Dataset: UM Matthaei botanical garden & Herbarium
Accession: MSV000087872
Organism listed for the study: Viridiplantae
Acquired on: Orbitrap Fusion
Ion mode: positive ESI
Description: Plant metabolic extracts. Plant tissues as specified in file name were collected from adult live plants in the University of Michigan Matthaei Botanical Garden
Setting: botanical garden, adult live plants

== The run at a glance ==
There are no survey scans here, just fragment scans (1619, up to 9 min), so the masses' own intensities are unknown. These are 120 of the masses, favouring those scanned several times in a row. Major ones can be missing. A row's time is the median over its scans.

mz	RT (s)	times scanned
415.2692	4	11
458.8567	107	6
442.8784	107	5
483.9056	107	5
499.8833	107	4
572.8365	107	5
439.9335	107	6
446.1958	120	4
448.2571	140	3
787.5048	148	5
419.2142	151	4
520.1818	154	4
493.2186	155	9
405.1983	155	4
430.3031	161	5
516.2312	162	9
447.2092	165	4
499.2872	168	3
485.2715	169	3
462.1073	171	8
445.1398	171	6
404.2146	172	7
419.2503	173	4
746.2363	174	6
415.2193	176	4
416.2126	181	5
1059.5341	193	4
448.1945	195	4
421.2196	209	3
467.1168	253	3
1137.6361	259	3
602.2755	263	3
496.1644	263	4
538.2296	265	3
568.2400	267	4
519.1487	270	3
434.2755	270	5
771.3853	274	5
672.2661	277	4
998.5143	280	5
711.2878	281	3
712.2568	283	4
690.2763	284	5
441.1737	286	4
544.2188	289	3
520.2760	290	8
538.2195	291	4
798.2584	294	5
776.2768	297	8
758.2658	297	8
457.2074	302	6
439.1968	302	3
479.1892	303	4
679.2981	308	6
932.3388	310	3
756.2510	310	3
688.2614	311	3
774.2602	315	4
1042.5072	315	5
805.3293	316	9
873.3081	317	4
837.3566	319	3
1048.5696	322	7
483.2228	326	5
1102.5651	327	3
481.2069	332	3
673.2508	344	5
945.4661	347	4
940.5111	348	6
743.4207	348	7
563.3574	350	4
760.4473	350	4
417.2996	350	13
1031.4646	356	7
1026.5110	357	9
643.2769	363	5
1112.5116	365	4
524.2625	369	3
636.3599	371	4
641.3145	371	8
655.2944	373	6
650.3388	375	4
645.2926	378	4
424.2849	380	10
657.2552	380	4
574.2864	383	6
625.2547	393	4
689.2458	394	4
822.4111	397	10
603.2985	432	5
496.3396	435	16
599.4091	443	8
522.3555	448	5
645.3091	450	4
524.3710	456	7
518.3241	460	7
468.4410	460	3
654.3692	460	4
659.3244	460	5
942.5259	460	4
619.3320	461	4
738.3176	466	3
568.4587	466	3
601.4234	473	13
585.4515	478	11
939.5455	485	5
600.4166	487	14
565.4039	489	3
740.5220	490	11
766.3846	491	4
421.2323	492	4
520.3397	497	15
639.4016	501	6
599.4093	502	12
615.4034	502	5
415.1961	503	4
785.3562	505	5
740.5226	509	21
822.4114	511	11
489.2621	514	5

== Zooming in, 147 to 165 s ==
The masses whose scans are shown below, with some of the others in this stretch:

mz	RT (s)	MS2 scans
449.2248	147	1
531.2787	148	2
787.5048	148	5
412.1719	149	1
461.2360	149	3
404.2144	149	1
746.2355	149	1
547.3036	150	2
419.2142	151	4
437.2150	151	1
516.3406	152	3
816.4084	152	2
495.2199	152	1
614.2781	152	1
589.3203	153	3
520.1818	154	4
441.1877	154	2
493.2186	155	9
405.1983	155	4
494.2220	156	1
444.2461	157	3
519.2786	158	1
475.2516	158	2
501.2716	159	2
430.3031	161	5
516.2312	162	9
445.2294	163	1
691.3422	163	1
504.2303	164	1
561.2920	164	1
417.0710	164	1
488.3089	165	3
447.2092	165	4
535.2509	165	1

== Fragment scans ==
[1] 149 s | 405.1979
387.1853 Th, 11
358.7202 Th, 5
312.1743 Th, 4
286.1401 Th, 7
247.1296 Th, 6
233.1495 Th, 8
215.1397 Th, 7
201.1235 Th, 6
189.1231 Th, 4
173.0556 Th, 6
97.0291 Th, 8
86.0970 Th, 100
Ion C16H29N4O8+, likely [M+H]+ of C16H28N4O8; structure open. Estimated probability 0.96.
Peaks:
86.0970: C5H12N+
97.0291: C5H5O2+
173.0556: C6H9N2O4+
189.1231: C8H17N2O3+
201.1235: C9H17N2O3+
215.1397: C10H19N2O3+ (loss of C6H10N2O5)
233.1495: C10H21N2O4+ (loss of C6H8N2O4)
247.1296: C10H19N2O5+ (loss of C6H10N2O3)
286.1401: C12H20N3O5+ (loss of C4H9NO3)
Possible structures for C16H28N4O8 [M+H]+ (probability):
0.07 CC(C)CC(NC(=O)C(CC(=O)O)NC(=O)CN)C(=O)NC(C(=O)O)C(C)O (in silico)
0.04 CCC(C)C(NC(=O)C(CC(=O)O)NC(=O)CN)C(=O)NC(C(=O)O)C(C)O (in silico)
0.89 other

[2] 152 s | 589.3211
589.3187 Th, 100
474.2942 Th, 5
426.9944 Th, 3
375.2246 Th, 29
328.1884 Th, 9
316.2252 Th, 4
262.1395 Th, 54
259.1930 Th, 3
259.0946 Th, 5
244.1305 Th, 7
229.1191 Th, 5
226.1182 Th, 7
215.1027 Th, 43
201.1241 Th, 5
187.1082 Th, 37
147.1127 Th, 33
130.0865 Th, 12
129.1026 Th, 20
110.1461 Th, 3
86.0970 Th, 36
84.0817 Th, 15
Ion C25H45N6O10+, likely [M+H]+ of C25H44N6O10; structure open. Estimated probability 0.99. Class: Polypeptides.
Peaks:
84.0817: C5H10N+
86.0970: C5H12N+
129.1026: C6H13N2O+
130.0865: C6H12NO2+
147.1127: C6H15N2O2+
187.1082: C8H15N2O3+
201.1241: C9H17N2O3+
215.1027: C9H15N2O4+
226.1182: C10H16N3O3+
244.1305: C10H18N3O4+
259.0946: C11H11N6O2+
259.1930: C15H23N4+
262.1395: C10H20N3O5+
375.2246: C16H31N4O6+
474.2942: C21H40N5O7+ (loss of C4H5NO3)
589.3187: C25H45N6O10+ precursor

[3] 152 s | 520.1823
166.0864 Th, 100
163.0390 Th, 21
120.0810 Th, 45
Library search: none. No confident formula. Low-mass fragments fit 120.0810 C8H10N+. Possible markers: 120.0810 (phenylalanine immonium).

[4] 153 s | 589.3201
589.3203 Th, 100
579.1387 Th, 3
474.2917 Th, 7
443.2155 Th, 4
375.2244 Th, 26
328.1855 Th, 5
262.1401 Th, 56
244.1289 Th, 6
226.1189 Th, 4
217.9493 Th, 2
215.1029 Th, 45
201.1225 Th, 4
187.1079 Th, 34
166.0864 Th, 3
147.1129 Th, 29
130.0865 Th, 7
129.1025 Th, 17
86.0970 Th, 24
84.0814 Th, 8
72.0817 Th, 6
Ion C25H45N6O10+, likely [M+H]+ of C25H44N6O10; structure open. Estimated probability 0.99.
Peaks:
72.0817: C4H10N+
84.0814: C5H10N+
86.0970: C5H12N+
129.1025: C6H13N2O+
130.0865: C6H12NO2+
147.1129: C6H15N2O2+
166.0864: C9H12NO2+
187.1079: C8H15N2O3+
215.1029: C9H15N2O4+
226.1189: C10H16N3O3+
244.1289: C10H18N3O4+
262.1401: C10H20N3O5+
375.2244: C16H31N4O6+
474.2917: C21H40N5O7+ (loss of C4H5NO3)
589.3203: C25H45N6O10+ precursor

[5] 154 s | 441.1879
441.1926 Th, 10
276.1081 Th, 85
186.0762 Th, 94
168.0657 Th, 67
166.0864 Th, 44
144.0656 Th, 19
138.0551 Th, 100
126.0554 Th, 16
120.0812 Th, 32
Ion C20H29N2O9+, likely [M+H]+ of C20H28N2O9; structure open. Estimated probability 0.99.
Peaks:
120.0812: C8H10N+
126.0554: C6H8NO2+
138.0551: C7H8NO2+
144.0656: C6H10NO3+
166.0864: C9H12NO2+
168.0657: C8H10NO3+
186.0762: C8H12NO4+
276.1081: C11H18NO7+ (loss of C9H11NO2)
441.1926: C20H29N2O9+ precursor

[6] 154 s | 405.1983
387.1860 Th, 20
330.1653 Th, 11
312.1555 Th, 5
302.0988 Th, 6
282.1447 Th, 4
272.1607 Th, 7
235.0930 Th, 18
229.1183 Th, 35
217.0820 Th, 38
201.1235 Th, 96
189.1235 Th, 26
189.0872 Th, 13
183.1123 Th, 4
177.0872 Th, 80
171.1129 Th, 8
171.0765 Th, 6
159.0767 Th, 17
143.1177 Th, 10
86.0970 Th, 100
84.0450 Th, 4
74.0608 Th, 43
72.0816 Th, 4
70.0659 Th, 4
Ion C16H29N4O8+, likely [M+H]+ of C16H28N4O8; structure open. Estimated probability 1.00. Class: Polypeptides.
Peaks:
70.0659: C4H8N+
72.0816: C4H10N+
74.0608: C3H8NO+
84.0450: C4H6NO+
86.0970: C5H12N+
143.1177: C7H15N2O+
159.0767: C6H11N2O3+
171.0765: C7H11N2O3+
171.1129: C8H15N2O2+
177.0872: C6H13N2O4+
183.1123: C9H15N2O2+
189.0872: C7H13N2O4+
189.1235: C8H17N2O3+
201.1235: C9H17N2O3+
217.0820: C8H13N2O5+ (loss of C8H16N2O3)
229.1183: C10H17N2O4+ (loss of C6H12N2O4)
235.0930: C8H15N2O6+ (loss of C8H14N2O2)
272.1607: C12H22N3O4+ (loss of C4H7NO4)
282.1447: C13H20N3O4+ (loss of C3H9NO4)
302.0988: C11H16N3O7+ (loss of C5H13NO)
312.1555: C14H22N3O5+ (loss of C2H7NO3)
330.1653: C14H24N3O6+ (loss of C2H5NO2)

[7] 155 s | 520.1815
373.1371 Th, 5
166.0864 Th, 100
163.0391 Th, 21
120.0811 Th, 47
Level 4: C25H30NO11+.
Peaks:
163.0391: C9H7O3+
166.0864: C9H12NO2+

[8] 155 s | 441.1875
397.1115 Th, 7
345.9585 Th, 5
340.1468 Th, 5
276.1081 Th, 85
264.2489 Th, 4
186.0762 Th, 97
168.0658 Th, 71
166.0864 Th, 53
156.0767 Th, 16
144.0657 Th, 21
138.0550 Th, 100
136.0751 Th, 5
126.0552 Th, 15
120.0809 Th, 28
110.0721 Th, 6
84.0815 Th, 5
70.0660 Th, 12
Ion C20H29N2O9+, likely [M+H]+ of C20H28N2O9; structure open. Estimated probability 0.98.
Peaks:
70.0660: C4H8N+
84.0815: C5H10N+
120.0809: C8H10N+
126.0552: C6H8NO2+
136.0751: C8H10NO+
138.0550: C7H8NO2+
144.0657: C6H10NO3+
166.0864: C9H12NO2+
168.0658: C8H10NO3+
186.0762: C8H12NO4+
276.1081: C11H18NO7+ (loss of C9H11NO2)

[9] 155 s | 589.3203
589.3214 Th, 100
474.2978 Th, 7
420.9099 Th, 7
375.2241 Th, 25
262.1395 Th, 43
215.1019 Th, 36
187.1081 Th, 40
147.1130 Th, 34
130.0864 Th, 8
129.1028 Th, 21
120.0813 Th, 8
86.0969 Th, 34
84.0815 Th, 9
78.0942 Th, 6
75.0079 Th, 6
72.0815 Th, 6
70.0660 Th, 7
Ion C25H45N6O10+, likely [M+H]+ of C25H44N6O10; structure open. Estimated probability 0.99. Class: Polypeptides.
Peaks:
70.0660: C4H8N+
72.0815: C4H10N+
75.0079: C2H3O3+
84.0815: C5H10N+
86.0969: C5H12N+
120.0813: C8H10N+
129.1028: C6H13N2O+
130.0864: C6H12NO2+
147.1130: C6H15N2O2+
187.1081: C8H15N2O3+
215.1019: C7H13N5O3+•
262.1395: C10H20N3O5+
375.2241: C16H31N4O6+
589.3214: C25H45N6O10+ precursor

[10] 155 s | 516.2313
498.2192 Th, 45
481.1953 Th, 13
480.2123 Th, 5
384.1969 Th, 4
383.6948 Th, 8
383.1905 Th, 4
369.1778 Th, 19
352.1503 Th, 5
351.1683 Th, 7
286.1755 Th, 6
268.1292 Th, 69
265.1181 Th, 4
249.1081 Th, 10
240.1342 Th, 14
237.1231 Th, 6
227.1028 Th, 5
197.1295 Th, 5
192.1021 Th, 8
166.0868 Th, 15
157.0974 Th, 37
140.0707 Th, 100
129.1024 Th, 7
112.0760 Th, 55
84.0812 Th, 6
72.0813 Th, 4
Ion C21H34N5O10+, likely [M+H]+ of C21H33N5O10; structure open. Estimated probability 0.96. Class: Polypeptides.
Peaks:
72.0813: C4H10N+
84.0812: C5H10N+
112.0760: C6H10NO+
129.1024: C6H13N2O+
140.0707: C7H10NO2+
157.0974: C7H13N2O2+
166.0868: C9H12NO2+
192.1021: C11H14NO2+
197.1295: C10H17N2O2+
227.1028: C10H15N2O4+
237.1231: C12H17N2O3+
240.1342: C11H18N3O3+
249.1081: C9H17N2O6+
265.1181: C13H17N2O4+
268.1292: C12H18N3O4+
286.1755: C13H24N3O4+
352.1503: C16H22N3O6+ (loss of C5H12N2O4)
369.1778: C16H25N4O6+ (loss of C5H9NO4)
384.1969: C14H30N3O9+ (loss of C7H4N2O)
481.1953: C21H29N4O9+ (loss of H2O + NH3)
498.2192: C21H32N5O9+ (loss of H2O)
Possible structures for C21H33N5O10 [M+H]+ (probability):
0.19 CC(=O)N1CCCC1C(=O)NC(CCC(N)=O)C(=O)NC(C(=O)NC(CCC(=O)O)C(=O)O)C(C)O (in silico)
0.81 other

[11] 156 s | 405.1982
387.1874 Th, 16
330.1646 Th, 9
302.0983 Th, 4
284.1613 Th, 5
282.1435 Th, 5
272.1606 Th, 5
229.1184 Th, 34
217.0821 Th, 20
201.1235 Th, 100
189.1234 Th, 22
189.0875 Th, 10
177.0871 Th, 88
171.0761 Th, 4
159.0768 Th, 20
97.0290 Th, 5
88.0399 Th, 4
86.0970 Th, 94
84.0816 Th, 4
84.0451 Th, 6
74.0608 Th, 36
Ion C16H29N4O8+, likely [M+H]+ of C16H28N4O8; structure open. Estimated probability 1.00.
Peaks:
74.0608: C3H8NO+
84.0451: C4H6NO+
84.0816: C5H10N+
86.0970: C5H12N+
88.0399: C3H6NO2+
97.0290: C5H5O2+
159.0768: C6H11N2O3+
171.0761: C7H11N2O3+
177.0871: C6H13N2O4+
189.0875: C7H13N2O4+
189.1234: C8H17N2O3+
201.1235: C9H17N2O3+
217.0821: C8H13N2O5+ (loss of C8H16N2O3)
229.1184: C10H17N2O4+ (loss of C6H12N2O4)
272.1606: C12H22N3O4+ (loss of C4H7NO4)
284.1613: C13H22N3O4+ (loss of C3H7NO4)
302.0983: C11H16N3O7+ (loss of C5H13NO)
387.1874: C16H27N4O7+ (loss of H2O)

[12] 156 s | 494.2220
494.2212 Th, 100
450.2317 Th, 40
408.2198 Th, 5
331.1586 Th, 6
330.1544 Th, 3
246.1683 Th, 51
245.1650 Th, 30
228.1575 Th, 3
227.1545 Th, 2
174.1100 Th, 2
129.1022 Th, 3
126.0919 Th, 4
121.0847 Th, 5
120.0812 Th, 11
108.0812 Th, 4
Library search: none. Ranked ion formulas (unconfirmed): C26H32N5O3S+, score 0.08. Losses from the precursor: CO2 to 450.2317. Low-mass fragments fit 129.1022 C6H13N2O+, 126.0919 C7H12NO+, 120.0812 C8H10N+, 108.0812 C7H10N+. Possible markers: 120.0812 (phenylalanine immonium).

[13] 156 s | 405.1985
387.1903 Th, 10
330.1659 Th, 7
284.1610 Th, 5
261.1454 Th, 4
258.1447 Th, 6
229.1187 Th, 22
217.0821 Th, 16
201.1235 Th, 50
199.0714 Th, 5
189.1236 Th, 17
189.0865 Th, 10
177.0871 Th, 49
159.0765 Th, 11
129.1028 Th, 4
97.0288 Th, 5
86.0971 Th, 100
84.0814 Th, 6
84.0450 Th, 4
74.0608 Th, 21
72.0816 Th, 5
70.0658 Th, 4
Ion C16H29N4O8+, likely [M+H]+ of C16H28N4O8; structure open. Estimated probability 0.99. Class: Polypeptides.
Peaks:
70.0658: C4H8N+
72.0816: C4H10N+
74.0608: C3H8NO+
84.0450: C4H6NO+
84.0814: C5H10N+
86.0971: C5H12N+
97.0288: C5H5O2+
129.1028: C6H13N2O+
159.0765: C6H11N2O3+
177.0871: C6H13N2O4+
189.0865: C7H13N2O4+
189.1236: C8H17N2O3+
199.0714: C8H11N2O4+
201.1235: C9H17N2O3+
217.0821: C8H13N2O5+ (loss of C8H16N2O3)
229.1187: C10H17N2O4+ (loss of C6H12N2O4)
258.1447: C11H20N3O4+ (loss of C5H9NO4)
261.1454: C11H21N2O5+ (loss of C5H8N2O3)
284.1610: C13H22N3O4+ (loss of C3H7NO4)
330.1659: C14H24N3O6+ (loss of C2H5NO2)

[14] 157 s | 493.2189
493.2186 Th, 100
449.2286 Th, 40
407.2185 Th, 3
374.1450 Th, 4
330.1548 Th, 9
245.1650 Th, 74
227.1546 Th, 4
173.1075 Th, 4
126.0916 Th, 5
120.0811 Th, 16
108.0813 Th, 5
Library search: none. Ranked ion formulas (unconfirmed): C24H33N2O9+, score 0.21; C25H37N2O4S2+, score 0.10. Losses from the precursor: CO2 to 449.2286. Low-mass fragments fit 173.1075 C11H13N2+, 126.0916 C7H12NO+, 120.0811 C8H10N+, 108.0813 C7H10N+. Possible markers: 120.0811 (phenylalanine immonium).

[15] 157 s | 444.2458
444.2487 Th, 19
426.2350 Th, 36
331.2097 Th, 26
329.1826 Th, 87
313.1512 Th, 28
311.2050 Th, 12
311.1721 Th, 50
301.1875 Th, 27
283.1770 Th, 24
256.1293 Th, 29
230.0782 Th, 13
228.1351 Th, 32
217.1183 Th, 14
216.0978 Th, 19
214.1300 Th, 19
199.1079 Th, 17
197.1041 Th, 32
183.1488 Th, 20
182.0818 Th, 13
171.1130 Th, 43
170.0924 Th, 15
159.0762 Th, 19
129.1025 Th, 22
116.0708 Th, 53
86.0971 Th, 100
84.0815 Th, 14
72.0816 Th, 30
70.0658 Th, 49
Ion C19H34N5O7+, likely [M+H]+ of C19H33N5O7; structure open. Estimated probability 0.98.
Peaks:
70.0658: C4H8N+
72.0816: C4H10N+
84.0815: C5H10N+
86.0971: C5H12N+
116.0708: C5H10NO2+
129.1025: C6H13N2O+
159.0762: C6H11N2O3+
170.0924: C7H12N3O2+
171.1130: C8H15N2O2+
182.0818: C9H12NO3+
183.1488: C10H19N2O+
197.1041: C8H13N4O2+
199.1079: C9H15N2O3+
214.1300: C8H16N5O2+
216.0978: C8H14N3O4+
217.1183: C9H17N2O4+
228.1351: C10H18N3O3+
230.0782: C8H12N3O5+
256.1293: C11H18N3O4+ (loss of C8H16N2O3)
283.1770: C13H23N4O3+ (loss of C6H11NO4)
301.1875: C13H25N4O4+ (loss of C6H9NO3)
311.1721: C14H23N4O4+ (loss of C5H11NO3)
313.1512: C13H21N4O5+ (loss of C6H13NO2)
329.1826: C14H25N4O5+ (loss of C5H9NO2)
426.2350: C19H32N5O6+ (loss of H2O)
444.2487: C19H34N5O7+ precursor

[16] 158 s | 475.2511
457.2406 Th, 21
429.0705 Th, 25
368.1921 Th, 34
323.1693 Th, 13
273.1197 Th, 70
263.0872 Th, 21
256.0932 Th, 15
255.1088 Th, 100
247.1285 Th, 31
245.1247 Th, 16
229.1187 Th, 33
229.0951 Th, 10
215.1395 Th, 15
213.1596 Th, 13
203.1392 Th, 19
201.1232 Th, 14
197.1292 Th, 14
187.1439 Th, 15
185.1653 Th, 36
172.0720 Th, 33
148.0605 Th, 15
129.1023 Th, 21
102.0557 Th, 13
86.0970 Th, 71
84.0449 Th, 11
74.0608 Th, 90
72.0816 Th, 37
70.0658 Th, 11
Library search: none. Ranked ion formulas (unconfirmed): C19H35N6O8+, score 0.27. Losses from the precursor: H2O to 457.2406. Low-mass fragments fit 172.0720 C6H10N3O3+, 129.1023 C6H13N2O+, 102.0557 C4H8NO2+, 86.0970 C5H12N+, 84.0449 C4H6NO+, 74.0608 C3H8NO+, 72.0816 C4H10N+, 70.0658 C4H8N+. Possible markers: 86.0970 (leucine or isoleucine immonium).

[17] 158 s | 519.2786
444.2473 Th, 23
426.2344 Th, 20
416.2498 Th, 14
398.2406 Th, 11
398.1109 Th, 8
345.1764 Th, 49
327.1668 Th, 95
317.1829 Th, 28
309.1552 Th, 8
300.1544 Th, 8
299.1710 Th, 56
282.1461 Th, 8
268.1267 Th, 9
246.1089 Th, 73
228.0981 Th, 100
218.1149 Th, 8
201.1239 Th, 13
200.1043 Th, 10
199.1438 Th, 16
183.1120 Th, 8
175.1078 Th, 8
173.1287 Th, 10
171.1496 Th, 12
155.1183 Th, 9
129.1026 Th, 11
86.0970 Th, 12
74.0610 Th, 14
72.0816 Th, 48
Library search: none. No confident formula. Losses from the precursor: C2H5NO2 to 444.2473. Low-mass fragments fit 173.1287 C8H17N2O2+, 171.1496 C9H19N2O+, 155.1183 C8H15N2O+, 129.1026 C6H13N2O+, 86.0970 C5H12N+, 72.0816 C4H10N+.

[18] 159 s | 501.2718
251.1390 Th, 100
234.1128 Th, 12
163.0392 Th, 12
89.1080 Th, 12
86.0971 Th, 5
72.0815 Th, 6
The ion is C26H37N4O6+. Estimated probability 0.97. Class: Cinnamic acids and derivatives.
Peaks:
72.0815: C4H10N+
86.0971: C5H12N+
89.1080: C4H13N2+
163.0392: C9H7O3+
234.1128: C13H16NO3+
251.1390: C13H19N2O3+

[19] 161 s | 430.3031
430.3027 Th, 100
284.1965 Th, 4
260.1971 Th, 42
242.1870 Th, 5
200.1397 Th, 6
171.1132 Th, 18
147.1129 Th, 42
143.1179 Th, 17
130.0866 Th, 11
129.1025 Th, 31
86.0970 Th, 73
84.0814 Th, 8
Ion C20H40N5O5+, likely [M+H]+ of C20H39N5O5; structure open. Estimated probability 0.95.
Peaks:
84.0814: C5H10N+
86.0970: C5H12N+
129.1025: C6H13N2O+
130.0866: C6H12NO2+
143.1179: C7H15N2O+
147.1129: C6H15N2O2+
171.1132: C8H15N2O2+
200.1397: C9H18N3O2+
242.1870: C12H24N3O2+ (loss of C8H16N2O3)
260.1971: C12H26N3O3+ (loss of C8H14N2O2)
284.1965: C14H26N3O3+ (loss of C6H14N2O2)
430.3027: C20H40N5O5+ precursor

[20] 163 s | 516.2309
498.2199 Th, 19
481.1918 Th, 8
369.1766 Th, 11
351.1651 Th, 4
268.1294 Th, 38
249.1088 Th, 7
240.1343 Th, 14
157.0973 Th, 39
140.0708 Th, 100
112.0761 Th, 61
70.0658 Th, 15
Ion C21H34N5O10+, likely [M+H]+ of C21H33N5O10; structure open. Estimated probability 1.00.
Peaks:
70.0658: C4H8N+
112.0761: C6H10NO+
140.0708: C7H10NO2+
157.0973: C7H13N2O2+
240.1343: C11H18N3O3+
249.1088: C9H17N2O6+
268.1294: C12H18N3O4+
351.1651: C15H27O9+ (loss of C6H7N5O)
481.1918: C21H29N4O9+ (loss of H2O + NH3)
498.2199: C21H32N5O9+ (loss of H2O)
Possible structures for C21H33N5O10 [M+H]+ (probability):
0.19 CC(=O)N1CCCC1C(=O)NC(CCC(N)=O)C(=O)NC(C(=O)NC(CCC(=O)O)C(=O)O)C(C)O (in silico)
0.81 other

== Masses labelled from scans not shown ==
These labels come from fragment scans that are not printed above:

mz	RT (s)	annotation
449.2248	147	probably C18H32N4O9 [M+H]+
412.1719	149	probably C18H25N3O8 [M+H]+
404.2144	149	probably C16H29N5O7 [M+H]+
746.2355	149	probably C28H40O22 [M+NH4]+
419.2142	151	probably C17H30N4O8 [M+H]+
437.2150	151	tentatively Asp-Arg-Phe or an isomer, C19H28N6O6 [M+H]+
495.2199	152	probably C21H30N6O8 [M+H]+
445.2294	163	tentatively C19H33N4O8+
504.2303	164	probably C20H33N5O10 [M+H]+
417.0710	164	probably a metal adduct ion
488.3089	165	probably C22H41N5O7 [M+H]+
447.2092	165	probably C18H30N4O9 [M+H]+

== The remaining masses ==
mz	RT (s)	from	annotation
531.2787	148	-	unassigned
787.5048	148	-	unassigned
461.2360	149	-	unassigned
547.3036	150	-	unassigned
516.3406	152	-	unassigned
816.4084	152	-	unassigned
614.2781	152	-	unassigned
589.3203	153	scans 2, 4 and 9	probably C25H44N6O10 [M+H]+
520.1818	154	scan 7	C25H30NO11+
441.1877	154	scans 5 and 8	probably C20H28N2O9 [M+H]+
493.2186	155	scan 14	unassigned
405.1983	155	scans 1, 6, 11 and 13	probably C16H28N4O8 [M+H]+
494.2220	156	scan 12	unassigned
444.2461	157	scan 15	probably C19H33N5O7 [M+H]+
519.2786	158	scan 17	unassigned
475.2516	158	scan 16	unassigned
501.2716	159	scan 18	C26H37N4O6+
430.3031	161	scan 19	probably C20H39N5O5 [M+H]+
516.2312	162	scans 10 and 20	probably C21H33N5O10 [M+H]+
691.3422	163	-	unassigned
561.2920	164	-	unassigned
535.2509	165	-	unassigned